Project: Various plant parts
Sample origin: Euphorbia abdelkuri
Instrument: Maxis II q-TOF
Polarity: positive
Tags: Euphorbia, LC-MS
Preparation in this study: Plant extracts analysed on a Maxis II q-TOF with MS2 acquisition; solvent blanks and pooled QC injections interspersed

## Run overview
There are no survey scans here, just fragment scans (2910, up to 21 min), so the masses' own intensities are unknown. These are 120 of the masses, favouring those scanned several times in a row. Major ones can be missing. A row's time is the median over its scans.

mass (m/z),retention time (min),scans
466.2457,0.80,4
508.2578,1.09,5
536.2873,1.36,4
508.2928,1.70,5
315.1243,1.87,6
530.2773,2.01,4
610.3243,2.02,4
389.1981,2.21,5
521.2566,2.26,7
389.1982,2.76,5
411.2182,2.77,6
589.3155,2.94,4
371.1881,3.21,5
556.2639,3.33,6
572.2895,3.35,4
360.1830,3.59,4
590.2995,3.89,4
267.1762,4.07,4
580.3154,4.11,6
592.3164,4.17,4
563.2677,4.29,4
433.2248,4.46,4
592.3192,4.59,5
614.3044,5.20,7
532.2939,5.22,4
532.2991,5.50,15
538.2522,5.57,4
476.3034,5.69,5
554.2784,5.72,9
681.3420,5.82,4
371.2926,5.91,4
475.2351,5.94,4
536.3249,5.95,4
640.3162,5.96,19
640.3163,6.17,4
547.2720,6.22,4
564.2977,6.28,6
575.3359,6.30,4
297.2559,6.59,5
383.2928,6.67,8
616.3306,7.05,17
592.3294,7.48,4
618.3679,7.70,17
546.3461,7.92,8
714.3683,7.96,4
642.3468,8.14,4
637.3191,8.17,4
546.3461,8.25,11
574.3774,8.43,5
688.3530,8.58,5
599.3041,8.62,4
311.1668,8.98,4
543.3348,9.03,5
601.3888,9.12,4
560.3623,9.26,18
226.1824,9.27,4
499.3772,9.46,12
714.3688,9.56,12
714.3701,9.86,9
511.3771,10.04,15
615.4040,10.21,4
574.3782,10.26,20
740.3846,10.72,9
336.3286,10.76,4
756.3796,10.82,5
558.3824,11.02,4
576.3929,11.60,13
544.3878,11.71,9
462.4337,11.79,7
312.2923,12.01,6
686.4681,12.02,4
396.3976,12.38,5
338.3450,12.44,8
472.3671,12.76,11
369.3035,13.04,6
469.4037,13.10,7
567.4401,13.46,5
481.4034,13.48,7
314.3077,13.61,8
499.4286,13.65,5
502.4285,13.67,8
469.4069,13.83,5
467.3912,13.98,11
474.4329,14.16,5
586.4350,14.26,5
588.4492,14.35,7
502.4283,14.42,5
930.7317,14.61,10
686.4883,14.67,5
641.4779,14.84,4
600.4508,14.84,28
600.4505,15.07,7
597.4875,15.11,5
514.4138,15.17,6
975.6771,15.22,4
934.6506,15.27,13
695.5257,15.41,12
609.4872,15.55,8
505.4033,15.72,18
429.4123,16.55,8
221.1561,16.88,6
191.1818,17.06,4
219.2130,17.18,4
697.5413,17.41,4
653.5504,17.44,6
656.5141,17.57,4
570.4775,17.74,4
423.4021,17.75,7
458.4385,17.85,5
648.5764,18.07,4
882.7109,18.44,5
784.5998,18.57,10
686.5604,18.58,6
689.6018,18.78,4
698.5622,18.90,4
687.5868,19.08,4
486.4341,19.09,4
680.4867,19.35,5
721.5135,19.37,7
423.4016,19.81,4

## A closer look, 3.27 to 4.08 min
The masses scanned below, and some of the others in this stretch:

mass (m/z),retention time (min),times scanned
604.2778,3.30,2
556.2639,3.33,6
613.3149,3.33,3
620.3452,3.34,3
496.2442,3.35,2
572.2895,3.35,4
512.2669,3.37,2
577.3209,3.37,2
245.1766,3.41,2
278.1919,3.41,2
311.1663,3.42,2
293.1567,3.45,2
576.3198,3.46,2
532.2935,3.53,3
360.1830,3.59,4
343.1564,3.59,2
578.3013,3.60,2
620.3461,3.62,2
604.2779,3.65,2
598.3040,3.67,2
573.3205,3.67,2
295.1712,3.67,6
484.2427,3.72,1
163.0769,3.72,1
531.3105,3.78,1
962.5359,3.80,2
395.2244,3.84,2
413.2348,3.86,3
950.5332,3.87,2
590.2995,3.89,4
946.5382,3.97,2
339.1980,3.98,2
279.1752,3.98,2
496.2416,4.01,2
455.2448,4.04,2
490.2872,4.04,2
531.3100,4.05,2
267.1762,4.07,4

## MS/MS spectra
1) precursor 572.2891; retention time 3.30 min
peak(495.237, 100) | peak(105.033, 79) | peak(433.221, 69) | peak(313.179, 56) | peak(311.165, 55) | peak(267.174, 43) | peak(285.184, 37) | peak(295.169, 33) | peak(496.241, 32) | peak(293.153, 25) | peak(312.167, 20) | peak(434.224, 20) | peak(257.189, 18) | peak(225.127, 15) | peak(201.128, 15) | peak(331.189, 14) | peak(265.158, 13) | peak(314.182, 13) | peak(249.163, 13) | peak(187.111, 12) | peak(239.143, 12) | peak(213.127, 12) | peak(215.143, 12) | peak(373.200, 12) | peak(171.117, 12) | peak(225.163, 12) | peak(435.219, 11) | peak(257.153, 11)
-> Ion C31H42NO9+, likely [M+NH4]+ of C31H38O9; structure open. Confidence 0.99.
Assigned peaks:
- 495.237 C29H35O7+ loss of C2H7NO2
- 433.221 C24H33O7+ loss of C7H9NO2
- 373.200 C22H29O5+ loss of C9H13NO4
- 331.189 C20H27O4+
- 313.179 C20H25O3+
- 311.165 C20H23O3+
- 293.153 C20H21O2+
- 285.184 C19H25O2+
- 267.174 C19H23O+
- 265.158 C19H21O+
- 257.189 C18H25O+
- 257.153 C17H21O2+
- 249.163 C19H21+
- 239.143 C17H19O+
- 225.163 C17H21+
- 225.127 C16H17O+
- 215.143 C15H19O+
- 213.127 C15H17O+
- 201.128 C14H17O+
- 187.111 C13H15O+
- 171.117 C13H15+
- 105.033 C7H5O+

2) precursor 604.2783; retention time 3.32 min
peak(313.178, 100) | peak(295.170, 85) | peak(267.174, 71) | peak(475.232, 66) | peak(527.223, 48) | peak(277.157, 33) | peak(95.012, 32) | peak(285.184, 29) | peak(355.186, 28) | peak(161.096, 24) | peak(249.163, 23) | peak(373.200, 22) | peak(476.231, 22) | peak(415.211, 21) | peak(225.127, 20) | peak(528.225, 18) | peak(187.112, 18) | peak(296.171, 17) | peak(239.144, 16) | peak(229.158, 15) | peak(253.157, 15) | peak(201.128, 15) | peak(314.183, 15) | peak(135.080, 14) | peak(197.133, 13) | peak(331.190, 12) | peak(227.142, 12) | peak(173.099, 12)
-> Neutral losses: C5H7NO3 to 475.232. Tentative formulas, best first: C28H46NO11S+, score 0.14.

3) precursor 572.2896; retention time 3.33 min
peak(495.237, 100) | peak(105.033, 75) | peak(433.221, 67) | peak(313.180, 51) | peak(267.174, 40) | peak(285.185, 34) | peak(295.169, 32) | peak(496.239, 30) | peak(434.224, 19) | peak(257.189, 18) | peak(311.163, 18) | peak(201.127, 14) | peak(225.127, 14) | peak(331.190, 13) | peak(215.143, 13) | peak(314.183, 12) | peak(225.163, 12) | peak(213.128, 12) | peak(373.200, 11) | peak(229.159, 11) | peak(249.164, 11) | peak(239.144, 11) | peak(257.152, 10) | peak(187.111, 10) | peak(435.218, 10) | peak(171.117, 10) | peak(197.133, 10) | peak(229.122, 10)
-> Ion formula probably C29H43NNaO9+. Another ion of the same compound would help confirm this. Confidence 0.84.
Assigned peaks:
- 239.144 C17H19O+
- 229.159 C16H21O+
- 229.122 C15H17O2+
- 225.127 C16H17O+
- 215.143 C15H19O+
- 213.128 C15H17O+
- 201.127 C14H17O+
- 197.133 C15H17+
- 187.111 C13H15O+
- 171.117 C13H15+
- 105.033 C7H5O+

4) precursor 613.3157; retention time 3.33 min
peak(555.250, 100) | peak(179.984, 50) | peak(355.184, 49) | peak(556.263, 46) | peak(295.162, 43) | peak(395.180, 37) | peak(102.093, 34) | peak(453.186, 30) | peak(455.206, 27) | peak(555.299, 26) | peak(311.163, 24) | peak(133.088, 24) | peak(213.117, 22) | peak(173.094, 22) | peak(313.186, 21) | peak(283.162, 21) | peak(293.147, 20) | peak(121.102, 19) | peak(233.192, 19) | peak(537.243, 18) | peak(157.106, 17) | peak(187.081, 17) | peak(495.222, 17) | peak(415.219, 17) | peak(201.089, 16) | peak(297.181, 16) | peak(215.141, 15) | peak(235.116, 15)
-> Ion formula probably C33H45N2O9+. Another ion of the same compound would help confirm this. Confidence 0.60.
Assigned peaks:
- 537.243 C31H37O8+ loss of C2H8N2O
- 495.222 C31H31N2O4+
- 355.184 C17H27N2O6+
- 313.186 C13H29O8+
- 297.181 C15H25N2O4+
- 235.116 C10H19O6+
- 233.192 C16H25O+
- 201.089 C13H13O2+
- 173.094 C12H13O+
- 121.102 C9H13+

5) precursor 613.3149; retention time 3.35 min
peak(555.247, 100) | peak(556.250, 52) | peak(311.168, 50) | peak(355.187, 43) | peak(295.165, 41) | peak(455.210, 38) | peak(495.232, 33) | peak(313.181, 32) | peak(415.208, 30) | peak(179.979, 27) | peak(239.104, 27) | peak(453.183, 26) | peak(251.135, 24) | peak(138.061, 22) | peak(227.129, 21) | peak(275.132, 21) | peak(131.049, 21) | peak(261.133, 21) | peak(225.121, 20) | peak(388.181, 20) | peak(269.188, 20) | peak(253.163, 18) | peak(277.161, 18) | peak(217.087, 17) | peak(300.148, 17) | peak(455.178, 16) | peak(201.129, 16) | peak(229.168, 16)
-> Ion formula probably C33H45N2O9+. Another ion of the same compound would help confirm this. Confidence 0.78.
Assigned peaks:
- 556.250 C30H38NO9+ loss of C3H7N
- 455.210 C26H31O7+ loss of C7H14N2O2
- 455.178 C24H27N2O7+ loss of C9H18O2
- 453.183 C21H29N2O9+ loss of C12H16
- 311.168 C13H27O8+
- 261.133 C12H21O6+
- 253.163 C11H25O6+
- 229.168 C15H21N2+
- 227.129 C12H19O4+
- 225.121 C11H17N2O3+
- 217.087 C13H13O3+
- 201.129 C14H17O+
- 131.049 C9H7O+

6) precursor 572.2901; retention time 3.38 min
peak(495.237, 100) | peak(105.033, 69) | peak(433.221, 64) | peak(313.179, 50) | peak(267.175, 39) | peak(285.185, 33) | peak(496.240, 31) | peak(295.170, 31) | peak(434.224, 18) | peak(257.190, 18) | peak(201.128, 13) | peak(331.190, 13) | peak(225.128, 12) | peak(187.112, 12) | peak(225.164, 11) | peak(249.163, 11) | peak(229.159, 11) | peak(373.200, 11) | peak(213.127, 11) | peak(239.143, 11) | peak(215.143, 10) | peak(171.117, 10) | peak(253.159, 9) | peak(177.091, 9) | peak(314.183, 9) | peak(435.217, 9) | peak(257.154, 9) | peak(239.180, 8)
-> Composition C29H43NNaO9+; not identified further. Another ion of the same compound would help confirm this. Confidence 0.93.
Assigned peaks:
- 267.175 C19H23O+
- 257.190 C18H25O+
- 239.180 C18H23+
- 229.159 C16H21O+
- 225.164 C17H21+
- 225.128 C16H17O+
- 215.143 C15H19O+
- 201.128 C14H17O+
- 187.112 C13H15O+
- 177.091 C11H13O2+
- 171.117 C13H15+
- 105.033 C7H5O+

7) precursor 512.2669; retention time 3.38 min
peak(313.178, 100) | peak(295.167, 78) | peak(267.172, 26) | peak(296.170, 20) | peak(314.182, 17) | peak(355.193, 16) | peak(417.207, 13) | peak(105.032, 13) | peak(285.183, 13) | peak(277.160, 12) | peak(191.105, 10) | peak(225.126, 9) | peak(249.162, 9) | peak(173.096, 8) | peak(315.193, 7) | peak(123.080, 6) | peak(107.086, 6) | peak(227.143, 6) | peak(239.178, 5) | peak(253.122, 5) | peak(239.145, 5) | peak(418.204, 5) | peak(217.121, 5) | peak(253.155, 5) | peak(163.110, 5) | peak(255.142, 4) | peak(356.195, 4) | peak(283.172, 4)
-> Ion C29H38NO7+, likely [M+NH4]+ of C29H34O7; structure open. Confidence 0.95.
Assigned peaks:
- 418.204 C26H28NO4+
- 417.207 C27H29O4+
- 355.193 C22H27O4+ loss of C7H11NO3
- 315.193 C20H27O3+ loss of C9H11NO4
- 313.178 C20H25O3+ loss of C9H13NO4
- 285.183 C19H25O2+
- 277.160 C20H21O+
- 267.172 C19H23O+
- 255.142 C10H23O7+
- 253.155 C18H21O+
- 253.122 C17H17O2+
- 249.162 C19H21+
- 239.178 C18H23+
- 239.145 C17H19O+
- 227.143 C16H19O+
- 225.126 C16H17O+
- 217.121 C14H17O2+
- 191.105 C12H15O2+
- 173.096 C12H13O+
- 163.110 C11H15O+
- 123.080 C8H11O+
- 107.086 C8H11+
- 105.032 C7H5O+

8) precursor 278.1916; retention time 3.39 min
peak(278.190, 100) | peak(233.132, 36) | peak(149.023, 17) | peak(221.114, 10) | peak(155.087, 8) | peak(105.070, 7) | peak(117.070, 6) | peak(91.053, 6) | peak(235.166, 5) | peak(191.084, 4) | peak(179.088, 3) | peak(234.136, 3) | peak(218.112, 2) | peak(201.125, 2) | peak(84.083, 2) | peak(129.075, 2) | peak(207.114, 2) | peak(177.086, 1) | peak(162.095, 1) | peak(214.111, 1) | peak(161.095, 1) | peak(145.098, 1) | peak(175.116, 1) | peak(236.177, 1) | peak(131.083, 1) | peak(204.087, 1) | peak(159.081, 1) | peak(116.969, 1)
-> Composition C20H24N+; not identified further. A better scan would help confirm this. Confidence 0.97.
Assigned peaks:
- 278.190 C20H24N+ precursor
- 233.132 C18H17+ loss of C2H7N
- 207.114 C16H15+ loss of C4H9N
- 191.084 C15H11+ loss of C5H13N
- 155.087 C12H11+ loss of C8H13N
- 117.070 C9H9+ loss of C11H15N
- 105.070 C8H9+ loss of C12H15N
- 91.053 C7H7+ loss of C13H17N

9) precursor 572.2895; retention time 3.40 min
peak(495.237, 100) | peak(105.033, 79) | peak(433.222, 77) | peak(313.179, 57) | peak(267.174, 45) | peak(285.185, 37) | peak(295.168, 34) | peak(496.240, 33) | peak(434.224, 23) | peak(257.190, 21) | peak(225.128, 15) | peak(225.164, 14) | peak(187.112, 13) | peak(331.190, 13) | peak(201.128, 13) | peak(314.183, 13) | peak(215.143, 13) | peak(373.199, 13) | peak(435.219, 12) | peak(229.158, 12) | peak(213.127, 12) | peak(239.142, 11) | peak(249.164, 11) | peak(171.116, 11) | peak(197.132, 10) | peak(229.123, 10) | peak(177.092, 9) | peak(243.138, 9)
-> Ion formula probably C29H43NNaO9+. Another ion of the same compound would help confirm this. Confidence 0.86.
Assigned peaks:
- 435.219 C27H31O5+
- 249.164 C19H21+
- 243.138 C16H19O2+
- 229.123 C15H17O2+
- 225.164 C17H21+
- 225.128 C16H17O+
- 215.143 C15H19O+
- 213.127 C15H17O+
- 201.128 C14H17O+
- 197.132 C15H17+
- 187.112 C13H15O+
- 177.092 C11H13O2+
- 171.116 C13H15+
- 105.033 C7H5O+

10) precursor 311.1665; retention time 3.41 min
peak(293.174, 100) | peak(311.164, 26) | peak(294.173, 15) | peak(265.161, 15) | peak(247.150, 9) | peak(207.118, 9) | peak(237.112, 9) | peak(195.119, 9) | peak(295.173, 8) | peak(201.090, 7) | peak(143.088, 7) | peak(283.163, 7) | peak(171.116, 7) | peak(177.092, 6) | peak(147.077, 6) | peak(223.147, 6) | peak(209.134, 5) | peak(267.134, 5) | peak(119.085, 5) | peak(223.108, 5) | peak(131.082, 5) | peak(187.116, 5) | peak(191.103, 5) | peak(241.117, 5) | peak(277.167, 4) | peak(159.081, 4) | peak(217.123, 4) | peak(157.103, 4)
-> Ion formula probably C20H23O3+. A better scan would help confirm this. Much of the strong signal is not assigned to this ion.

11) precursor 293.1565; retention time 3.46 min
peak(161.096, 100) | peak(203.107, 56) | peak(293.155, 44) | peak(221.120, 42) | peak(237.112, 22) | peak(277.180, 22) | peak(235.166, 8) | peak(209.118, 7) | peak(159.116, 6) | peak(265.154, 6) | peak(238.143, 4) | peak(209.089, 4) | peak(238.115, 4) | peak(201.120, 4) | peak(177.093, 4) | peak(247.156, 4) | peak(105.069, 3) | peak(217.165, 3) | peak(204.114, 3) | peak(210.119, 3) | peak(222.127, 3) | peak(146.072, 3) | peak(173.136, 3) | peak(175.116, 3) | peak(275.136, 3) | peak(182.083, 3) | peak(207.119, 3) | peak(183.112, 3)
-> Ion formula probably C20H21O2+. May be an in-source fragment. Confidence 0.84.
Assigned peaks:
- 293.155 C20H21O2+ precursor
- 203.107 C13H15O2+ loss of C7H6
- 161.096 C11H13O+ loss of C9H8O
- 159.116 C12H15+ loss of C8H6O2

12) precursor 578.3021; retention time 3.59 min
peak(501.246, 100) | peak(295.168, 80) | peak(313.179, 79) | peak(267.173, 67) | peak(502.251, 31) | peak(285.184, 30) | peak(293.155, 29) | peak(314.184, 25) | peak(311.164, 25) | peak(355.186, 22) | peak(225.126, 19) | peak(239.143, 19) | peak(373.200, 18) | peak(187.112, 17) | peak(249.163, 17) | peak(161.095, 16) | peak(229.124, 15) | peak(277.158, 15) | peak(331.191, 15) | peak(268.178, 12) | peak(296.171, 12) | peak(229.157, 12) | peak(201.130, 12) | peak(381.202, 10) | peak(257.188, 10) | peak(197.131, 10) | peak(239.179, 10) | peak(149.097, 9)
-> Ion C30H44NO10+, likely [M+NH4]+ of C30H40O10; structure open. Confidence 0.95. Likely class: Prenol lipids.
Assigned peaks:
- 501.246 C28H37O8+ loss of C2H7NO2
- 381.202 C24H29O4+ loss of C6H15NO6
- 373.200 C22H29O5+
- 355.186 C22H27O4+
- 331.191 C20H27O4+
- 313.179 C20H25O3+
- 311.164 C20H23O3+
- 293.155 C20H21O2+
- 285.184 C19H25O2+
- 277.158 C20H21O+
- 267.173 C19H23O+
- 257.188 C18H25O+
- 249.163 C19H21+
- 239.179 C18H23+
- 239.143 C17H19O+
- 229.157 C16H21O+
- 229.124 C15H17O2+
- 225.126 C16H17O+
- 197.131 C15H17+
- 187.112 C13H15O+
- 161.095 C11H13O+
- 149.097 C10H13O+

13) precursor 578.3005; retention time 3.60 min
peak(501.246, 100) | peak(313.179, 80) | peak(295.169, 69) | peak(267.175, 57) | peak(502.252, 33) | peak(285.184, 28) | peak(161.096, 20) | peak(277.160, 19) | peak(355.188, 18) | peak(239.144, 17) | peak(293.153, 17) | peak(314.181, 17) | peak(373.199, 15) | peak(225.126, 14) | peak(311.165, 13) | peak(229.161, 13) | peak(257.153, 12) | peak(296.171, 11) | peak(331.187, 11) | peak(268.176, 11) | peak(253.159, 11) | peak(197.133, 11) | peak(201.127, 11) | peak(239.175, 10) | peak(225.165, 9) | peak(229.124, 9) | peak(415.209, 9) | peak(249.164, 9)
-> Ion C30H44NO10+, likely [M+NH4]+ of C30H40O10; structure open. Confidence 0.96.
Assigned peaks:
- 501.246 C28H37O8+ loss of C2H7NO2
- 415.209 C24H31O6+ loss of C6H13NO4
- 373.199 C22H29O5+
- 355.188 C22H27O4+
- 331.187 C20H27O4+
- 313.179 C20H25O3+
- 311.165 C20H23O3+
- 293.153 C20H21O2+
- 285.184 C19H25O2+
- 277.160 C20H21O+
- 267.175 C19H23O+
- 257.153 C17H21O2+
- 253.159 C18H21O+
- 249.164 C19H21+
- 239.144 C17H19O+
- 229.161 C16H21O+
- 229.124 C15H17O2+
- 225.165 C17H21+
- 225.126 C16H17O+
- 201.127 C14H17O+
- 197.133 C15H17+
- 161.096 C11H13O+

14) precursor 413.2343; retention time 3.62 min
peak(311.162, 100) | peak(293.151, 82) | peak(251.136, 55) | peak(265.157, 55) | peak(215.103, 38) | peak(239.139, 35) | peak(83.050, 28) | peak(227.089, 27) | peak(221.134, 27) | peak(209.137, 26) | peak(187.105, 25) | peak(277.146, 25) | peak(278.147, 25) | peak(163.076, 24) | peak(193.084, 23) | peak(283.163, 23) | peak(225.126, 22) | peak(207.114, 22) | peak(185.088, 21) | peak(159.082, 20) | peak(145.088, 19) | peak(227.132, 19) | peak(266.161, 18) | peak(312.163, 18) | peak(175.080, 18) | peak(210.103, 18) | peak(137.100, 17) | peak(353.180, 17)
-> No annotation.

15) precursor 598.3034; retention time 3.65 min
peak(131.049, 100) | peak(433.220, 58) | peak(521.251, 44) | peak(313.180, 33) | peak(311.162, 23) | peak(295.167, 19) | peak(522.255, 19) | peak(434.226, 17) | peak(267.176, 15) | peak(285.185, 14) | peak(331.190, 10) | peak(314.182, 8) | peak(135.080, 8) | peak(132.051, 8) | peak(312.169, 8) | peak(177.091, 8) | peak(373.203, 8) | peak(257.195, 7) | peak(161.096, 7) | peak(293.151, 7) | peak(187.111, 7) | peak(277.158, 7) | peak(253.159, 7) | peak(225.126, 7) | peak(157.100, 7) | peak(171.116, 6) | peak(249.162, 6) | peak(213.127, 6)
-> Ion C33H44NO9+, likely [M+NH4]+ of C33H40O9; structure open. Confidence 0.98.
Assigned peaks:
- 521.251 C31H37O7+ loss of C2H7NO2
- 331.190 C20H27O4+
- 313.180 C20H25O3+
- 311.162 C20H23O3+
- 293.151 C20H21O2+
- 285.185 C19H25O2+
- 277.158 C20H21O+
- 253.159 C18H21O+
- 249.162 C19H21+
- 225.126 C16H17O+
- 213.127 C15H17O+
- 187.111 C13H15O+
- 177.091 C11H13O2+
- 171.116 C13H15+
- 161.096 C11H13O+
- 157.100 C12H13+
- 135.080 C9H11O+
- 131.049 C9H7O+

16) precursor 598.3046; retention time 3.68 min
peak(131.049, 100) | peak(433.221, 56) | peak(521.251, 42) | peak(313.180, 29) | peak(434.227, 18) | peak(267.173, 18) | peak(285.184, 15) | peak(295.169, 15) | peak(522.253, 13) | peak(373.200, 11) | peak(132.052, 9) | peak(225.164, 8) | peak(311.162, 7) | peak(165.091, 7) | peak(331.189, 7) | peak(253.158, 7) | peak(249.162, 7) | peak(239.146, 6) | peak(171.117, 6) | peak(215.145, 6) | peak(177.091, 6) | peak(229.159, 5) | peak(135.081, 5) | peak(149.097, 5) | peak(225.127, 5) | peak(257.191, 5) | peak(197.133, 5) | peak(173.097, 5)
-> Ion C33H44NO9+, likely [M+NH4]+ of C33H40O9; structure open. Confidence 0.99.
Assigned peaks:
- 521.251 C31H37O7+ loss of C2H7NO2
- 433.221 C24H33O7+ loss of C9H11NO2
- 373.200 C22H29O5+
- 331.189 C20H27O4+
- 313.180 C20H25O3+
- 311.162 C20H23O3+
- 285.184 C19H25O2+
- 267.173 C19H23O+
- 257.191 C18H25O+
- 253.158 C18H21O+
- 249.162 C19H21+
- 229.159 C16H21O+
- 225.164 C17H21+
- 225.127 C16H17O+
- 215.145 C15H19O+
- 197.133 C15H17+
- 177.091 C11H13O2+
- 173.097 C12H13O+
- 171.117 C13H15+
- 165.091 C10H13O2+
- 149.097 C10H13O+
- 135.081 C9H11O+
- 131.049 C9H7O+

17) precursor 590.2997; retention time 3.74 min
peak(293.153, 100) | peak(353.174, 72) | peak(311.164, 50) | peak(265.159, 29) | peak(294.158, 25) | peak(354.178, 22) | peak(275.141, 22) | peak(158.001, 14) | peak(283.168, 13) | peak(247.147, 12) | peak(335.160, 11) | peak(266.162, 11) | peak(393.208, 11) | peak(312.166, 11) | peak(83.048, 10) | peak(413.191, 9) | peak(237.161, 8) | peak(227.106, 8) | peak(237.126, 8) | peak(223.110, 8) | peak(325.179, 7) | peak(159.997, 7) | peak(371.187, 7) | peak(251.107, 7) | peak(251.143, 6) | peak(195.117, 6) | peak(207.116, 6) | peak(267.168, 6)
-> Ion C31H44NO10+, likely [M+NH4]+ of C31H40O10; structure open. Confidence 0.93.
Assigned peaks:
- 413.191 C24H29O6+ loss of C7H15NO4
- 353.174 C22H25O4+
- 335.160 C22H23O3+
- 325.179 C21H25O3+
- 311.164 C20H23O3+
- 293.153 C20H21O2+
- 283.168 C19H23O2+
- 275.141 C20H19O+
- 265.159 C19H21O+
- 251.143 C18H19O+
- 251.107 C17H15O2+
- 247.147 C19H19+
- 237.161 C18H21+
- 237.126 C17H17O+
- 227.106 C15H15O2+
- 223.110 C16H15O+
- 207.116 C16H15+
- 195.117 C15H15+
- 83.048 C5H7O+

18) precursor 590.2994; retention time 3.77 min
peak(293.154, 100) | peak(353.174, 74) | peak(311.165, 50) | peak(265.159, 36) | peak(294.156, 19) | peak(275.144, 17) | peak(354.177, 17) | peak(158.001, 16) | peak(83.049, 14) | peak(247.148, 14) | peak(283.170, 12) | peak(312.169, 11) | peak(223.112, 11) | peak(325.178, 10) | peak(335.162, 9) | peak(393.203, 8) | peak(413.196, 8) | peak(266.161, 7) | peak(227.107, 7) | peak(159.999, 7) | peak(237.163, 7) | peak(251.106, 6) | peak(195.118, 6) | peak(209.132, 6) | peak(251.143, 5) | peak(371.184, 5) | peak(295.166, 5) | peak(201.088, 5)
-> Ion C31H44NO10+, likely [M+NH4]+ of C31H40O10; structure open. Confidence 0.92. Likely class: Prenol lipids.
Assigned peaks:
- 413.196 C24H29O6+ loss of C7H15NO4
- 393.203 C25H29O4+ loss of C6H15NO6
- 371.184 C22H27O5+
- 353.174 C22H25O4+
- 335.162 C22H23O3+
- 325.178 C21H25O3+
- 311.165 C20H23O3+
- 293.154 C20H21O2+
- 283.170 C19H23O2+
- 275.144 C20H19O+
- 265.159 C19H21O+
- 251.143 C18H19O+
- 251.106 C17H15O2+
- 247.148 C19H19+
- 237.163 C18H21+
- 227.107 C15H15O2+
- 223.112 C16H15O+
- 209.132 C16H17+
- 195.118 C15H15+
- 83.049 C5H7O+

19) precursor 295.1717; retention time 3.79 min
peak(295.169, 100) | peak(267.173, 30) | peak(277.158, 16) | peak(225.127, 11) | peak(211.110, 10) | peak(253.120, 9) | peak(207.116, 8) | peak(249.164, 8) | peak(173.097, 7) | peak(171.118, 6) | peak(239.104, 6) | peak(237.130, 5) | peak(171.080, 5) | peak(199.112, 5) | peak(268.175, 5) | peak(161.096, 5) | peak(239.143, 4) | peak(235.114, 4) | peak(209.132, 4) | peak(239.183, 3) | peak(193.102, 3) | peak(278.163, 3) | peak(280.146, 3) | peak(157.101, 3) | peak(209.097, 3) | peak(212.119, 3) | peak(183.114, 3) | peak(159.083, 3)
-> Composition C20H23O2+; not identified further. Confidence 0.99.
Assigned peaks:
- 277.158 C20H21O+ loss of H2O
- 267.173 C19H23O+ loss of CO
- 253.120 C17H17O2+ loss of C3H6
- 249.164 C19H21+ loss of CH2O2
- 239.143 C17H19O+ loss of C3H4O
- 239.104 C16H15O2+ loss of C4H8
- 237.130 C17H17O+ loss of C3H6O
- 225.127 C16H17O+ loss of C4H6O
- 211.110 C15H15O+ loss of C5H8O
- 209.132 C16H17+ loss of C4H6O2
- 209.097 C15H13O+ loss of C5H10O
- 207.116 C16H15+ loss of C4H8O2
- 199.112 C14H15O+ loss of C6H8O
- 193.102 C15H13+ loss of C5H10O2
- 183.114 C14H15+ loss of C6H8O2
- 173.097 C12H13O+ loss of C8H10O
- 171.118 C13H15+ loss of C7H8O2
- 171.080 C12H11O+ loss of C8H12O
- 161.096 C11H13O+ loss of C9H10O
- 157.101 C12H13+ loss of C8H10O2

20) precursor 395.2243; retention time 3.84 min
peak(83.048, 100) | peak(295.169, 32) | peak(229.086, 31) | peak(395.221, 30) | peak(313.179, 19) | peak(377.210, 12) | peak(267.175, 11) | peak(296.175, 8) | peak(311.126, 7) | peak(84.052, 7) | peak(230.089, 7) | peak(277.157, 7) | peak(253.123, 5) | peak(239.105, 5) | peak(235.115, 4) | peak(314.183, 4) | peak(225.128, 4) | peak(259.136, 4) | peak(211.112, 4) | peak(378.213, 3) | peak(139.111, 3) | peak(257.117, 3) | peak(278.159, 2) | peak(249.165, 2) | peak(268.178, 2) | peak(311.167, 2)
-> Composition C25H31O4+; not identified further. Confidence 1.00.
Assigned peaks:
- 395.221 C25H31O4+ precursor
- 377.210 C25H29O3+ loss of H2O
- 313.179 C20H25O3+ loss of C5H6O
- 311.126 C19H19O4+ loss of C6H12
- 277.157 C20H21O+ loss of C5H10O3
- 267.175 C19H23O+ loss of C6H8O3
- 253.123 C17H17O2+ loss of C8H14O2
- 239.105 C16H15O2+ loss of C9H16O2
- 229.086 C14H13O3+ loss of C11H18O
- 83.048 C5H7O+

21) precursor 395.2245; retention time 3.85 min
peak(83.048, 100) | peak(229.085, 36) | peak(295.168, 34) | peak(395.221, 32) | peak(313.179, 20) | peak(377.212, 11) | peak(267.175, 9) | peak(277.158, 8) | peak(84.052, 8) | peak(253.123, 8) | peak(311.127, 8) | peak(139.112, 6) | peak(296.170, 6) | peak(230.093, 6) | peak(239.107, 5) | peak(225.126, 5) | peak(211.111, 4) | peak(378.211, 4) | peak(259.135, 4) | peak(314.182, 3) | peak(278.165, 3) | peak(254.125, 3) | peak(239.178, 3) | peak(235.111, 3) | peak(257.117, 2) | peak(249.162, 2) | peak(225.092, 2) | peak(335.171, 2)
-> Composition C25H31O4+; not identified further. Confidence 1.00.
Assigned peaks:
- 395.221 C25H31O4+ precursor
- 377.212 C25H29O3+ loss of H2O
- 313.179 C20H25O3+ loss of C5H6O
- 311.127 C19H19O4+ loss of C6H12
- 277.158 C20H21O+ loss of C5H10O3
- 267.175 C19H23O+ loss of C6H8O3
- 253.123 C17H17O2+ loss of C8H14O2
- 239.107 C16H15O2+ loss of C9H16O2
- 229.085 C14H13O3+ loss of C11H18O
- 225.126 C16H17O+ loss of C9H14O3
- 211.111 C15H15O+ loss of C10H16O3
- 139.112 C9H15O+
- 83.048 C5H7O+

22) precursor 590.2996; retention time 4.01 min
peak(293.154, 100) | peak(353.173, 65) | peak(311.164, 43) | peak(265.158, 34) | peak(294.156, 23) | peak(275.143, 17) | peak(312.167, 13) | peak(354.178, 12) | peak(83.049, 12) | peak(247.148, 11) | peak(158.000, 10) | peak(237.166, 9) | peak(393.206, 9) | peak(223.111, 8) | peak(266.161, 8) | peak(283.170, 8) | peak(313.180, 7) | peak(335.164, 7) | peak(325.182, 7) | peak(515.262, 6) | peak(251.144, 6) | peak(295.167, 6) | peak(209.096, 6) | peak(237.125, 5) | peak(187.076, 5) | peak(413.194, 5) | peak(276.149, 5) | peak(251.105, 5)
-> Ion C31H44NO10+, likely [M+NH4]+ of C31H40O10; structure open. Confidence 0.92.
Assigned peaks:
- 515.262 C29H39O8+ loss of C2H5NO2
- 413.194 C24H29O6+ loss of C7H15NO4
- 393.206 C25H29O4+ loss of C6H15NO6
- 353.173 C22H25O4+
- 335.164 C22H23O3+
- 313.180 C20H25O3+
- 311.164 C20H23O3+
- 293.154 C20H21O2+
- 283.170 C19H23O2+
- 275.143 C20H19O+
- 265.158 C19H21O+
- 251.144 C18H19O+
- 251.105 C17H15O2+
- 247.148 C19H19+
- 237.125 C17H17O+
- 223.111 C16H15O+
- 209.096 C15H13O+
- 187.076 C12H11O2+
- 83.049 C5H7O+

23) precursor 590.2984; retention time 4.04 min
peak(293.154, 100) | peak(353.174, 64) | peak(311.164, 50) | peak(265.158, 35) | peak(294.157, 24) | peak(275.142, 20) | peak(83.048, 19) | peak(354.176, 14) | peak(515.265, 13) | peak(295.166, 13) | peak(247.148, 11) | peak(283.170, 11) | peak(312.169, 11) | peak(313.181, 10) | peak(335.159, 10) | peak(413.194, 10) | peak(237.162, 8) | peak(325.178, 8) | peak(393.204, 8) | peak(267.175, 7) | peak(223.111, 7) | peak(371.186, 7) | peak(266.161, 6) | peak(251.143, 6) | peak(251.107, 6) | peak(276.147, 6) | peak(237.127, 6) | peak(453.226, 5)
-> Ion C31H44NO10+, likely [M+NH4]+ of C31H40O10; structure open. Confidence 0.92.
Assigned peaks:
- 515.265 C29H39O8+ loss of C2H5NO2
- 453.226 C27H33O6+ loss of C4H11NO4
- 413.194 C24H29O6+ loss of C7H15NO4
- 393.204 C25H29O4+ loss of C6H15NO6
- 371.186 C22H27O5+
- 353.174 C22H25O4+
- 325.178 C21H25O3+
- 313.181 C20H25O3+
- 311.164 C20H23O3+
- 293.154 C20H21O2+
- 283.170 C19H23O2+
- 275.142 C20H19O+
- 267.175 C19H23O+
- 265.158 C19H21O+
- 251.143 C18H19O+
- 251.107 C17H15O2+
- 247.148 C19H19+
- 237.162 C18H21+
- 237.127 C17H17O+
- 223.111 C16H15O+
- 83.048 C5H7O+

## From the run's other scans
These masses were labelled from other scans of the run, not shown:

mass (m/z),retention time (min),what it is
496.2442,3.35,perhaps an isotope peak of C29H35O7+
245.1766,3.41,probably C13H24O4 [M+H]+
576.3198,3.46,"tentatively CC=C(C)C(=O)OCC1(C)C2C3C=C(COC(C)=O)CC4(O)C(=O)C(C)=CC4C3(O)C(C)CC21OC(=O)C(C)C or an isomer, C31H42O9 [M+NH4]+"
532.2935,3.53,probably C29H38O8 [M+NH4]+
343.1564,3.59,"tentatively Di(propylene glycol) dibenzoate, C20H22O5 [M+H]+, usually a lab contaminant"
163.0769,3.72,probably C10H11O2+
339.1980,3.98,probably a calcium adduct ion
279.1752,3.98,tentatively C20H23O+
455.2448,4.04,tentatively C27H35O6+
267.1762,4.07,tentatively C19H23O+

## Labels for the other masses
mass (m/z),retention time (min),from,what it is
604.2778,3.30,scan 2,unlabelled
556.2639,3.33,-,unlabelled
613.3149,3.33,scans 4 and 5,tentatively C33H45N2O9+
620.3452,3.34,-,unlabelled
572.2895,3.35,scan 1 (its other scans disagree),probably C31H38O9 [M+NH4]+
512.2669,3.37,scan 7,probably C29H34O7 [M+NH4]+
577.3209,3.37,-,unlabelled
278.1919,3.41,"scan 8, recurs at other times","probably C20H24N+ (perhaps background, or a peak's tail)"
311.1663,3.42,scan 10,tentatively C20H23O3+ (the spectrum may be mixed)
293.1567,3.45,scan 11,tentatively C20H21O2+
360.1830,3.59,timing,"probably [M+NH4]+ of the molecule that gives 343.1564 (tentatively Di(propylene glycol) dibenzoate), usually a lab contaminant"
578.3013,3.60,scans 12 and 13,probably C30H40O10 [M+NH4]+
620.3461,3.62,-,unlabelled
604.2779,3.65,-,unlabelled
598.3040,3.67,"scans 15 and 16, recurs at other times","probably C33H40O9 [M+NH4]+ (perhaps background, or a peak's tail)"
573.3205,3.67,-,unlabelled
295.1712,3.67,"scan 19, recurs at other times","C20H23O2+ (perhaps background, or a peak's tail)"
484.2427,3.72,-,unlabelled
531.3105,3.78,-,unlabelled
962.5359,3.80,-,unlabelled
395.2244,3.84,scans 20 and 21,C25H31O4+
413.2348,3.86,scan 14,unlabelled
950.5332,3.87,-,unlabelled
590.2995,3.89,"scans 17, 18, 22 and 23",probably C31H40O10 [M+NH4]+
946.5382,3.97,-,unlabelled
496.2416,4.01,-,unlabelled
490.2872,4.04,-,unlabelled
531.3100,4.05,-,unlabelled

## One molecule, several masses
- At 3.59 min, 2 masses probably come from one molecule, tentatively Di(propylene glycol) dibenzoate (C20H22O5), usually a lab contaminant: 343.1564 [M+H]+ and 360.1830 [M+NH4]+.